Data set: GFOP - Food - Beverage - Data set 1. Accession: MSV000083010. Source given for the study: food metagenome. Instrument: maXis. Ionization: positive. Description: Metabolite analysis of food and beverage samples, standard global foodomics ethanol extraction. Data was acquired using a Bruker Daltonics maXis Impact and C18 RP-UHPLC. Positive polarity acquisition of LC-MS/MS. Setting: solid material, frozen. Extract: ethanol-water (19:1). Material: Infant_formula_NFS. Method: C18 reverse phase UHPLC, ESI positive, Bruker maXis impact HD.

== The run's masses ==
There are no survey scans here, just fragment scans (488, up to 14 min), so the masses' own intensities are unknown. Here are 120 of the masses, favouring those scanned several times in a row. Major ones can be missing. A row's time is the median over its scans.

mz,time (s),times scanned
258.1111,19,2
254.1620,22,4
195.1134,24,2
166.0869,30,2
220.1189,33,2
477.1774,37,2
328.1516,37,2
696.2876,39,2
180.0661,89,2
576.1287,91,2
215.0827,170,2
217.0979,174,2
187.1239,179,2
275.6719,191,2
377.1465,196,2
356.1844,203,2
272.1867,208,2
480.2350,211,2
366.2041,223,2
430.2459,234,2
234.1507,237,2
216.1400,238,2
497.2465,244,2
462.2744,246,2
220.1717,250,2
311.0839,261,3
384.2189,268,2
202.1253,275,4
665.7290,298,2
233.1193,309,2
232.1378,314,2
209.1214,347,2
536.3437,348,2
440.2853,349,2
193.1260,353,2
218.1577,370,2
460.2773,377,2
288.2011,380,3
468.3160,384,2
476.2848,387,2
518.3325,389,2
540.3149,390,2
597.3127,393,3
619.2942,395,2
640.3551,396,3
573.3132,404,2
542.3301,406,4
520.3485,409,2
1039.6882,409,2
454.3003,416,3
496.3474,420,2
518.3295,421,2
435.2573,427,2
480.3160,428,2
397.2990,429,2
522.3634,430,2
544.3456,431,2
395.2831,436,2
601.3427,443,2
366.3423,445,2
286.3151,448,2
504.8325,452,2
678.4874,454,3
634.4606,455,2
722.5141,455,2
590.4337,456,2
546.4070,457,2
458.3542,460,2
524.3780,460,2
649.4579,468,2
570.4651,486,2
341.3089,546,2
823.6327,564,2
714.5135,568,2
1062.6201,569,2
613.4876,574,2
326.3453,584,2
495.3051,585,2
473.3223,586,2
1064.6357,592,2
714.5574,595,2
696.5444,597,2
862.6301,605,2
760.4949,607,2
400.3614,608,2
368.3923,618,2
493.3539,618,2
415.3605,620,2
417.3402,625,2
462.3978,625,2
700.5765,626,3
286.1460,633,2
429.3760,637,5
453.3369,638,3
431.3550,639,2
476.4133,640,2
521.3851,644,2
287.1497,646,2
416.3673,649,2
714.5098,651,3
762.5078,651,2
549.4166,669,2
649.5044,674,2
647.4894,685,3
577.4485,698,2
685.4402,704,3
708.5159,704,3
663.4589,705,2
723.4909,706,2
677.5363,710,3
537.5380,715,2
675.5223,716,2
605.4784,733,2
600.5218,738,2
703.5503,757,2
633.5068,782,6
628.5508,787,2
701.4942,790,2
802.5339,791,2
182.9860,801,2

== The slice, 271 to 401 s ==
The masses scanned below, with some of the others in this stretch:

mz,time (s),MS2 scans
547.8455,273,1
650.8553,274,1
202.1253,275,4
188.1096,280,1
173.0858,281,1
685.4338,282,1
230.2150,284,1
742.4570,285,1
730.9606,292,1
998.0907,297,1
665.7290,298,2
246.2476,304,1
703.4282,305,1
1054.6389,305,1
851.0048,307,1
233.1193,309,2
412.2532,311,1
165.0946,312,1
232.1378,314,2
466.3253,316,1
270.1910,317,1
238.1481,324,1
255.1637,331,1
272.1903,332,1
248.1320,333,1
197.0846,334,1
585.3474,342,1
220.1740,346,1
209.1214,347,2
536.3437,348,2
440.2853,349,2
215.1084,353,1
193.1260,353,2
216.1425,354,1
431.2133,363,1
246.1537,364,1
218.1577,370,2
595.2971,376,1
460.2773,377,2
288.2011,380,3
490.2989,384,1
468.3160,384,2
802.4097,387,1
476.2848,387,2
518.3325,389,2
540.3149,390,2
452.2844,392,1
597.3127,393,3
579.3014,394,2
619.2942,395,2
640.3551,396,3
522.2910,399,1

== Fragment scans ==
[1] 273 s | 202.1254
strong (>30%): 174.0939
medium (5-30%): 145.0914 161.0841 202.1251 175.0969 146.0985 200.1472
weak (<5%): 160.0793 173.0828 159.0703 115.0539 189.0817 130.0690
Ion C13H16NO+, likely [M+H]+ of C13H15NO; structure open. (p = 0.90).
Structure candidates for C13H15NO [M+H]+, most likely first:
- 6-ethoxy-2,4-dimethylquinoline, CCOc1ccc2nc(C)cc(C)c2c1 0.39
- not listed 0.61
Peak assignments:
- 146.0985: C10H12N+ loss of C3H4O
- 174.0939: C11H12NO+ loss of C2H4
- 202.1251: precursor

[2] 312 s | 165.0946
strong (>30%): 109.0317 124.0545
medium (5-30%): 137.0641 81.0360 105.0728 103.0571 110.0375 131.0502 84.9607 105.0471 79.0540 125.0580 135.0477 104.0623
Losses from the precursor: C2H4 to 137.0641, C4H8 to 109.0317, C2H4O2 to 105.0728. Formula: undetermined. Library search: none.

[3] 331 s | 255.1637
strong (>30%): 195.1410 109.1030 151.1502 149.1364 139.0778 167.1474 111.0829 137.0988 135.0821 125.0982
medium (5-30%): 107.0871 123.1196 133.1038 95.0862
Composition C14H23O4+; not identified further. (p = 1.00).
Peak assignments:
- 95.0862: C7H11+ loss of C7H12O4
- 107.0871: C8H11+ loss of C6H12O4
- 109.1030: C8H13+ loss of C6H10O4
- 111.0829: C7H11O+ loss of C7H12O3
- 125.0982: C8H13O+ loss of C6H10O3
- 133.1038: C10H13+ loss of C4H10O4
- 135.0821: C9H11O+ loss of C5H12O3
- 137.0988: C9H13O+ loss of C5H10O3
- 139.0778: C8H11O2+ loss of C6H12O2
- 151.1502: C11H19+ loss of C3H4O4
- 195.1410: C12H19O2+ loss of C2H4O2

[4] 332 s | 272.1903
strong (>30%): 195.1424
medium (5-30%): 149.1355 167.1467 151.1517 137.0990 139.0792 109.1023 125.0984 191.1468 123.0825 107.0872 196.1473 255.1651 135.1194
Best ion formula, uncertain: C14H26NO4+. A better scan would help confirm this. Much of the strong signal is not assigned to this ion.

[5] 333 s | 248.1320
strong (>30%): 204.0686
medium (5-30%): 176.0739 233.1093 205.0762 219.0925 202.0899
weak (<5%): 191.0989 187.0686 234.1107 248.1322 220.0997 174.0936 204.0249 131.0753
Ion C14H18NO3+, likely [M+H]+ of C14H17NO3; structure open. A better scan would help confirm this. (p = 0.76).
Peak assignments:
- 204.0686: C11H10NO3+ loss of C3H8
- 248.1322: precursor

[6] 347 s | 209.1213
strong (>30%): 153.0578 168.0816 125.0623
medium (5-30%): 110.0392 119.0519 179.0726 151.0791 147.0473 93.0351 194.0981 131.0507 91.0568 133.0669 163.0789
Losses from the precursor: C4H8 to 153.0578. Small ions: 125.0623 C7H9O2+. Formula: undetermined. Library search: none.

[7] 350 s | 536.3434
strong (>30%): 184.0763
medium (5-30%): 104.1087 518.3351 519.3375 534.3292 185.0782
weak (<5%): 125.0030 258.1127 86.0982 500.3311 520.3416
Tentatively the lipid PC 18:1 (C26H50NO8P, [M+H]+). A better scan would help confirm this. (p = 0.60).
Peak assignments:
- 104.1087: C5H14NO+

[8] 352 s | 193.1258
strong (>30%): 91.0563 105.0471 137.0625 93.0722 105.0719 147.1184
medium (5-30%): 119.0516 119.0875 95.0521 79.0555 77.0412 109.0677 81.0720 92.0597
Losses from the precursor: C4H8 to 137.0625. Small ions: 93.0722 C7H9+, 81.0720 C6H9+, 79.0555 C6H7+. Formula: undetermined. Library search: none.

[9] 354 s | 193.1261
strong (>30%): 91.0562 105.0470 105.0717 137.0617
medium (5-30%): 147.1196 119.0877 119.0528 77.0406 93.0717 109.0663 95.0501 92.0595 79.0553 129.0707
Losses from the precursor: CH2O2 to 147.1196. Small ions: 93.0717 C7H9+. Formula: undetermined. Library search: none.

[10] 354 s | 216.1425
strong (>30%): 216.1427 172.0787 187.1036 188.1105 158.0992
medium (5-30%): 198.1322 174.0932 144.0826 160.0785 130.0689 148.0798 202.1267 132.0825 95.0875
Losses from the precursor: H2O to 198.1322, C2H4 to 188.1105, C4H8 to 160.0785, C5H8 to 148.0798. Candidate ion formulas, none certain: C11H22NOS+, score 0.75. Top candidate: [M+H]+ of C11H21NOS. If C11H22NOS+: assigned ions: 202.1267 C10H20NOS+, 198.1322 C11H20NS+, 188.1105 C9H18NOS+, 172.0787 C8H14NOS+, 160.0785 C7H14NOS+, 158.0992 C8H16NS+, 148.0798 C6H14NOS+, 130.0689 C6H12NS+, 95.0875 C7H11+. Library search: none.

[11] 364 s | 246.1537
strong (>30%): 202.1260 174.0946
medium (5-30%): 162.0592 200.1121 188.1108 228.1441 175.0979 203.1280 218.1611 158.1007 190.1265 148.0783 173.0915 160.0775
Losses from the precursor: H2O to 228.1441, C2H6O to 200.1121. Candidate ion formulas, none certain: C12H24NO2S+, score 0.83. Top candidate: [M+H]+ of C12H23NO2S. If C12H24NO2S+: assigned product ions: 228.1441 C12H22NOS+, 218.1611 C11H24NOS+, 202.1260 C10H20NOS+, 200.1121 C10H18NOS+, 190.1265 C9H20NOS+, 188.1108 C9H18NOS+, 174.0946 C8H16NOS+, 162.0592 C6H12NO2S+, 158.1007 C8H16NS+, 148.0783 C6H14NOS+. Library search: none.

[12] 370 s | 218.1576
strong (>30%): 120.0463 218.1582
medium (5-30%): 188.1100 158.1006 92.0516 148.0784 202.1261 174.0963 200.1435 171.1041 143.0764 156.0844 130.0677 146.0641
Composition C14H20NO+; not identified further. A better scan would help confirm this. (p = 0.97).
Peak assignments:
- 92.0516: C6H6N+ loss of C8H14O
- 120.0463: C7H6NO+ loss of C7H14
- 130.0677: C9H8N+ loss of C5H12O
- 148.0784: C9H10NO+ loss of C5H10
- 188.1100: C12H14NO+ loss of C2H6
- 200.1435: C14H18N+ loss of H2O
- 202.1261: C13H16NO+ loss of CH4

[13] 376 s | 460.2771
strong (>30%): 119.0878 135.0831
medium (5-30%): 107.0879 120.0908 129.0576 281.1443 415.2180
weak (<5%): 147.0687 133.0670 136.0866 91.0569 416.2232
Best ion formula, uncertain: C21H44NNaO6P+. This ion alone may not settle the call. (p = 0.67).
Peak assignments:
- 107.0879: C8H11+
- 119.0878: C9H11+
- 133.0670: C9H9O+
- 135.0831: C9H11O+

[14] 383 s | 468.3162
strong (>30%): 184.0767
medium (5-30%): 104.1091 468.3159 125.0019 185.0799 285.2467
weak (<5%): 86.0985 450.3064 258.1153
Composition C22H47NO7P+; not identified further. (p = 0.91). Class: Glycerophospholipids.
Peak assignments:
- 86.0985: C5H12N+
- 104.1091: C5H14NO+
- 125.0019: C2H6O4P+
- 184.0767: C12H10NO+
- 468.3159: precursor

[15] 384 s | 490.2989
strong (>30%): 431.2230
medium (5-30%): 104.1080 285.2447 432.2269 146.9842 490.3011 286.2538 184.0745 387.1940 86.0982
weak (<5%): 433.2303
Probably LPC 14:0, C22H46NO7P, as [M+Na]+. This ion alone may not settle the call. (p = 0.70).
Peak assignments:
- 86.0982: C5H12N+
- 104.1080: C5H14NO+
- 285.2447: C17H33O3+
- 387.1940: C17H33NaO6P+ loss of C5H13NO
- 431.2230: C19H37NaO7P+ loss of C3H9N

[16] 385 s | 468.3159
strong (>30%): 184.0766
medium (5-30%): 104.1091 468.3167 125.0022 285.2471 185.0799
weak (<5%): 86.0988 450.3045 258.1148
Elutes with scan 15, and the two masses fit one molecule, C22H46NO7P, as [M+Na]+ there and [M+H]+ here. So this ion is probably C22H47NO7P+.
Peak assignments:
- 86.0988: C5H12N+
- 104.1091: C5H14NO+
- 125.0022: C2H6O4P+
- 450.3045: C22H45NO6P+ loss of H2O
- 468.3167: precursor

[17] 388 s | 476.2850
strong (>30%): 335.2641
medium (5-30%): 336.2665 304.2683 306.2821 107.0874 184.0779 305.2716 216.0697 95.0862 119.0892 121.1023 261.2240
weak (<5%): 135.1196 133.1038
Best ion formula, uncertain: C23H43NO7P+. A better scan would help confirm this. (p = 0.69).
Peak assignments:
- 95.0862: C7H11+
- 107.0874: C8H11+
- 121.1023: C9H13+
- 133.1038: C10H13+
- 184.0779: C12H10NO+
- 261.2240: C18H29O+
- 304.2683: C20H34NO+ loss of C3H9O6P
- 306.2821: C20H36NO+ loss of C3H7O6P

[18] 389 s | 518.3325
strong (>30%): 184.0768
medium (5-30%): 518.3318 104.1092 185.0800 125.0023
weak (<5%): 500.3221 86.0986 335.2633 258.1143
Ion C26H49NO7P+, likely [M+H]+ of C26H48NO7P; structure open. (p = 0.89). Class: Glycerophospholipids.
Peak assignments:
- 104.1092: C5H14NO+
- 125.0023: C2H6O4P+
- 184.0768: C12H10NO+
- 500.3221: C26H47NO6P+ loss of H2O
- 518.3318: precursor

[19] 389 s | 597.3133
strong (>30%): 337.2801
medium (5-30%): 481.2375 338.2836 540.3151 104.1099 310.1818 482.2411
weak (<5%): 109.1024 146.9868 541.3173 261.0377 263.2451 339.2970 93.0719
Composition C27H50O12P+; not identified further.

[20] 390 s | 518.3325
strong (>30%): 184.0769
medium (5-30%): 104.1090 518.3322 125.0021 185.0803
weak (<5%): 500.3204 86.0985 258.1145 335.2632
Ion C26H49NO7P+, likely [M+H]+ of C26H48NO7P; structure open. (p = 0.89). Class: Glycerophospholipids.
Peak assignments:
- 86.0985: C5H12N+
- 104.1090: C5H14NO+
- 125.0021: C2H6O4P+
- 184.0769: C12H10NO+
- 500.3204: C26H47NO6P+ loss of H2O
- 518.3322: precursor

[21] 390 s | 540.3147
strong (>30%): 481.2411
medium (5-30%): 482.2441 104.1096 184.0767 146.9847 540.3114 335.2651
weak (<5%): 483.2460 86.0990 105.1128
Comes out with scan 18, and together they fit one molecule, C26H48NO7P, as [M+H]+ there and [M+Na]+ here. Probably LPC 18:3, C26H48NO7P, as [M+Na]+. A better scan would help confirm this. (p = 0.82).
Peak assignments:
- 146.9847: C4H4O4P+
- 184.0767: C12H10NO+
- 481.2411: C23H39NaO7P+ loss of C3H9N
- 540.3114: precursor

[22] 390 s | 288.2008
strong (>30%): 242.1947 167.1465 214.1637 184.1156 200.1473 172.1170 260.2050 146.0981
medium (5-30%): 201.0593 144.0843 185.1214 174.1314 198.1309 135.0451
Losses from the precursor: CO to 260.2050, CH2O2 to 242.1947. Formula: undetermined. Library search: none.

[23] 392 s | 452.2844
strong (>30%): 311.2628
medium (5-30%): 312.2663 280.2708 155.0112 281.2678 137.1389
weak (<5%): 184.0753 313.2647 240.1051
Best ion formula, uncertain: C21H43NO7P+. A better scan would help confirm this. (p = 0.82).
Peak assignments:
- 155.0112: C3H8O5P+
- 311.2628: C19H35O3+ loss of C2H8NO4P

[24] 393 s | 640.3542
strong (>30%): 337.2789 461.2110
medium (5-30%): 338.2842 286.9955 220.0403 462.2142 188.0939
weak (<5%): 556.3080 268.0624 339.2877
Ion C29H55NO12P+, likely [M+H]+ of C29H54NO12P; structure open. A better scan would help confirm this. (p = 0.76).
Structure candidates for C29H54NO12P [M+H]+, most likely first:
- CCCCCC=CCC=CCCCCCCCC(=O)OC(CO)COP(=O)(O)OCCNCC1(O)OCC(O)C(O)C1O 0.14
- CCCCCC=CCC=CCCCCCCCC(=O)OCC(O)COP(=O)(O)OCCNCC1(O)OCC(O)C(O)C1O 0.13
- not listed 0.73
Peak assignments:
- 188.0939: C8H14NO4+
- 286.9955: C10H8O8P+

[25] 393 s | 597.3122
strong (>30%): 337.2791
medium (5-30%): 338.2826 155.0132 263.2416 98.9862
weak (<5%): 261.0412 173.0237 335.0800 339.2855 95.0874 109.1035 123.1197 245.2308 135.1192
Tentatively the lipid LPI 18:2 (C27H49O12P, [M+H]+). A better scan would help confirm this. (p = 0.53).
Peak assignments:
- 98.9862: H4O4P+
- 263.2416: C18H31O+
- 337.2791: C21H37O3+

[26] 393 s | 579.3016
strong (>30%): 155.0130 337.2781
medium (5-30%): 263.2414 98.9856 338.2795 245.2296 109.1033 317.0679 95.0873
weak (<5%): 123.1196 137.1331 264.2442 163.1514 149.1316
Comes out with scan 25, and the two masses fit one molecule, C27H49O12P, as [M+H]+ there and [M+H-H2O]+ here. Tentatively the lipid LPI 18:2 (C27H49O12P, [M+H-H2O]+). (p = 0.66).
Peak assignments:
- 95.0873: C7H11+
- 98.9856: H4O4P+
- 109.1033: C8H13+
- 137.1331: C10H17+
- 245.2296: C18H29+
- 263.2414: C18H31O+
- 337.2781: C21H37O3+

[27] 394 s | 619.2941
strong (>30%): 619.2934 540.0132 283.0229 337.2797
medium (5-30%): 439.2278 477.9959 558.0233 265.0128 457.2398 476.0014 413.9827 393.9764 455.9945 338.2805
Comes out with scan 25, and together they fit one molecule, C27H49O12P, as [M+H]+ there and [M+Na]+ here. So this ion is probably C27H49NaO12P+.

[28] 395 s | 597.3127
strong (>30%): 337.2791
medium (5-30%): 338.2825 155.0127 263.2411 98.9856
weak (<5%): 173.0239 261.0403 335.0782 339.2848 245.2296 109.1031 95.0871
Tentatively the lipid LPI 18:2 (C27H49O12P, [M+H]+). A better scan would help confirm this. (p = 0.55).
Peak assignments:
- 98.9856: H4O4P+
- 263.2411: C18H31O+
- 337.2791: C21H37O3+

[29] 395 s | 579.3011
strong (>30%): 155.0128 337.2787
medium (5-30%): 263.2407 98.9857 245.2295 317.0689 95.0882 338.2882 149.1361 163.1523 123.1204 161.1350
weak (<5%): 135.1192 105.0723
Elutes with scan 25, and together they fit one molecule, C27H49O12P, as [M+H]+ there and [M+H-H2O]+ here. Tentatively the lipid LPI 18:2 (C27H49O12P, [M+H-H2O]+). (p = 0.66).
Peak assignments:
- 98.9857: H4O4P+
- 105.0723: C8H9+
- 135.1192: C10H15+
- 161.1350: C12H17+
- 245.2295: C18H29+
- 263.2407: C18H31O+
- 317.0689: C16H13O7+
- 337.2787: C21H37O3+

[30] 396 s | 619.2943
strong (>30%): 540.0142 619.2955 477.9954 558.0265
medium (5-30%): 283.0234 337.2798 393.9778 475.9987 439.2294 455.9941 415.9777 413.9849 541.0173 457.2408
Appears at about the same time as scan 25, and the two masses fit one molecule, C27H49O12P, as [M+H]+ there and [M+Na]+ here. The ion is then C27H49NaO12P+.

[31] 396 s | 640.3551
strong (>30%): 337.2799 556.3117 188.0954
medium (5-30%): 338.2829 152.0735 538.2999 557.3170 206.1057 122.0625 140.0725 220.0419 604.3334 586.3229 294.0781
Best ion formula, uncertain: C29H55NO12P+. A better scan would help confirm this. (p = 0.63).
Structure candidates for C29H54NO12P [M+H]+, most likely first:
- CCCCCC=CCC=CCCCCCCCC(=O)OC(CO)COP(=O)(O)OCCNCC1(O)OCC(O)C(O)C1O 0.10
- CCCCCC=CCC=CCCCCCCCC(=O)OCC(O)COP(=O)(O)OCCNCC1(O)OCC(O)C(O)C1O 0.10
- not listed 0.80
Peak assignments:
- 122.0625: C7H8NO+
- 140.0725: C7H10NO2+
- 206.1057: C8H16NO5+

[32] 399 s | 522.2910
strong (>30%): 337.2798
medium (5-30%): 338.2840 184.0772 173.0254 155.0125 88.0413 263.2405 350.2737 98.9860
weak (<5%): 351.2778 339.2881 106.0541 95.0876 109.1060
Probably LPS 18:2, C24H44NO9P, as [M+H]+. (p = 0.72).
Peak assignments:
- 88.0413: C3H6NO2+
- 98.9860: H4O4P+
- 184.0772: C12H10NO+
- 263.2405: C18H31O+
- 350.2737: C21H36NO3+ loss of C3H9O6P

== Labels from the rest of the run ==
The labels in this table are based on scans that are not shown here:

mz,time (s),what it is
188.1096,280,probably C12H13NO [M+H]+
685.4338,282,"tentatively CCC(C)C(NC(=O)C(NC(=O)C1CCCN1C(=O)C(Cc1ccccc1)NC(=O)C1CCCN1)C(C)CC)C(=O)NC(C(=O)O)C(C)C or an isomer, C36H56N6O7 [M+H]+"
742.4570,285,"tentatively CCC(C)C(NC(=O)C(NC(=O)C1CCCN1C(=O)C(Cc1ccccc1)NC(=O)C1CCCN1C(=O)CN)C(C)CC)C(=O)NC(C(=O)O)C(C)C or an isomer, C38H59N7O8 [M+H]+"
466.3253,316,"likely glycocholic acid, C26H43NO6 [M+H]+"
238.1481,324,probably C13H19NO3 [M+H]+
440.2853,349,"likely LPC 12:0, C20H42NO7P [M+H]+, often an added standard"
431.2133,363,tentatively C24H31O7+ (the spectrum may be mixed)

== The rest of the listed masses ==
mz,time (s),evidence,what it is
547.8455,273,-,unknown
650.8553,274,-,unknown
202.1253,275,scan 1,probably C13H15NO [M+H]+
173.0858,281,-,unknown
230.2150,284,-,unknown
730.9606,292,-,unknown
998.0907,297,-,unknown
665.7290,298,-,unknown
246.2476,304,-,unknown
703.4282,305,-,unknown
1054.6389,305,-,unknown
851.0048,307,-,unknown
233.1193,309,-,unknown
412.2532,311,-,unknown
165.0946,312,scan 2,unknown
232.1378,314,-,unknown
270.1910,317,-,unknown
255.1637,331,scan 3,C14H23O4+
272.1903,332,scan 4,tentatively C14H26NO4+ (the spectrum may be mixed)
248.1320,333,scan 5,probably C14H17NO3 [M+H]+
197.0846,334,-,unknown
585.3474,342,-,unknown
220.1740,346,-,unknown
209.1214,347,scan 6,unknown
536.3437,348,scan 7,"tentatively PC 18:1, C26H50NO8P [M+H]+"
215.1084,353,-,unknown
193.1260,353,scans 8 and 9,unknown
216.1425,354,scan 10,unknown
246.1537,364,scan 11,unknown
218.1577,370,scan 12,probably C14H20NO+
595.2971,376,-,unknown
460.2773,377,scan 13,tentatively C21H44NNaO6P+
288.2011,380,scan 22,unknown
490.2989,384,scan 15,"likely LPC 14:0, C22H46NO7P [M+Na]+"
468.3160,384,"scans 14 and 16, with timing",probably [M+H]+ of the molecule that gives 490.2989 (likely LPC 14:0)
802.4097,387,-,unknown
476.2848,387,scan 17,tentatively C23H43NO7P+
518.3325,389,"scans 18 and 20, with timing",probably [M+H]+ of the molecule that gives 540.3149 (likely LPC 18:3)
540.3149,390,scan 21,"likely LPC 18:3, C26H48NO7P [M+Na]+"
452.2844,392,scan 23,tentatively C21H43NO7P+
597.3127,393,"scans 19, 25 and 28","tentatively LPI 18:2, C27H49O12P [M+H]+"
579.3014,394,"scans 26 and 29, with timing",probably [M+H-H2O]+ of the molecule that gives 597.3127 (tentatively LPI 18:2)
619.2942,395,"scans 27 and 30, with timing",probably [M+Na]+ of the molecule that gives 597.3127 (tentatively LPI 18:2)
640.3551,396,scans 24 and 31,probably C29H54NO12P [M+H]+
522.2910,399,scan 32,"likely LPS 18:2, C24H44NO9P [M+H]+"

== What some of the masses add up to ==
- At 384 s, 2 masses probably come from one molecule, likely LPC 14:0 (C22H46NO7P): 490.2989 [M+Na]+ and 468.3160 [M+H]+.
- At 390 s, 2 masses probably come from one molecule, likely LPC 18:3 (C26H48NO7P): 540.3149 [M+Na]+ and 518.3325 [M+H]+.
- At 393 s, 3 masses probably come from one molecule, tentatively LPI 18:2 (C27H49O12P): 597.3127 [M+H]+, 619.2942 [M+Na]+ and 579.3014 [M+H-H2O]+.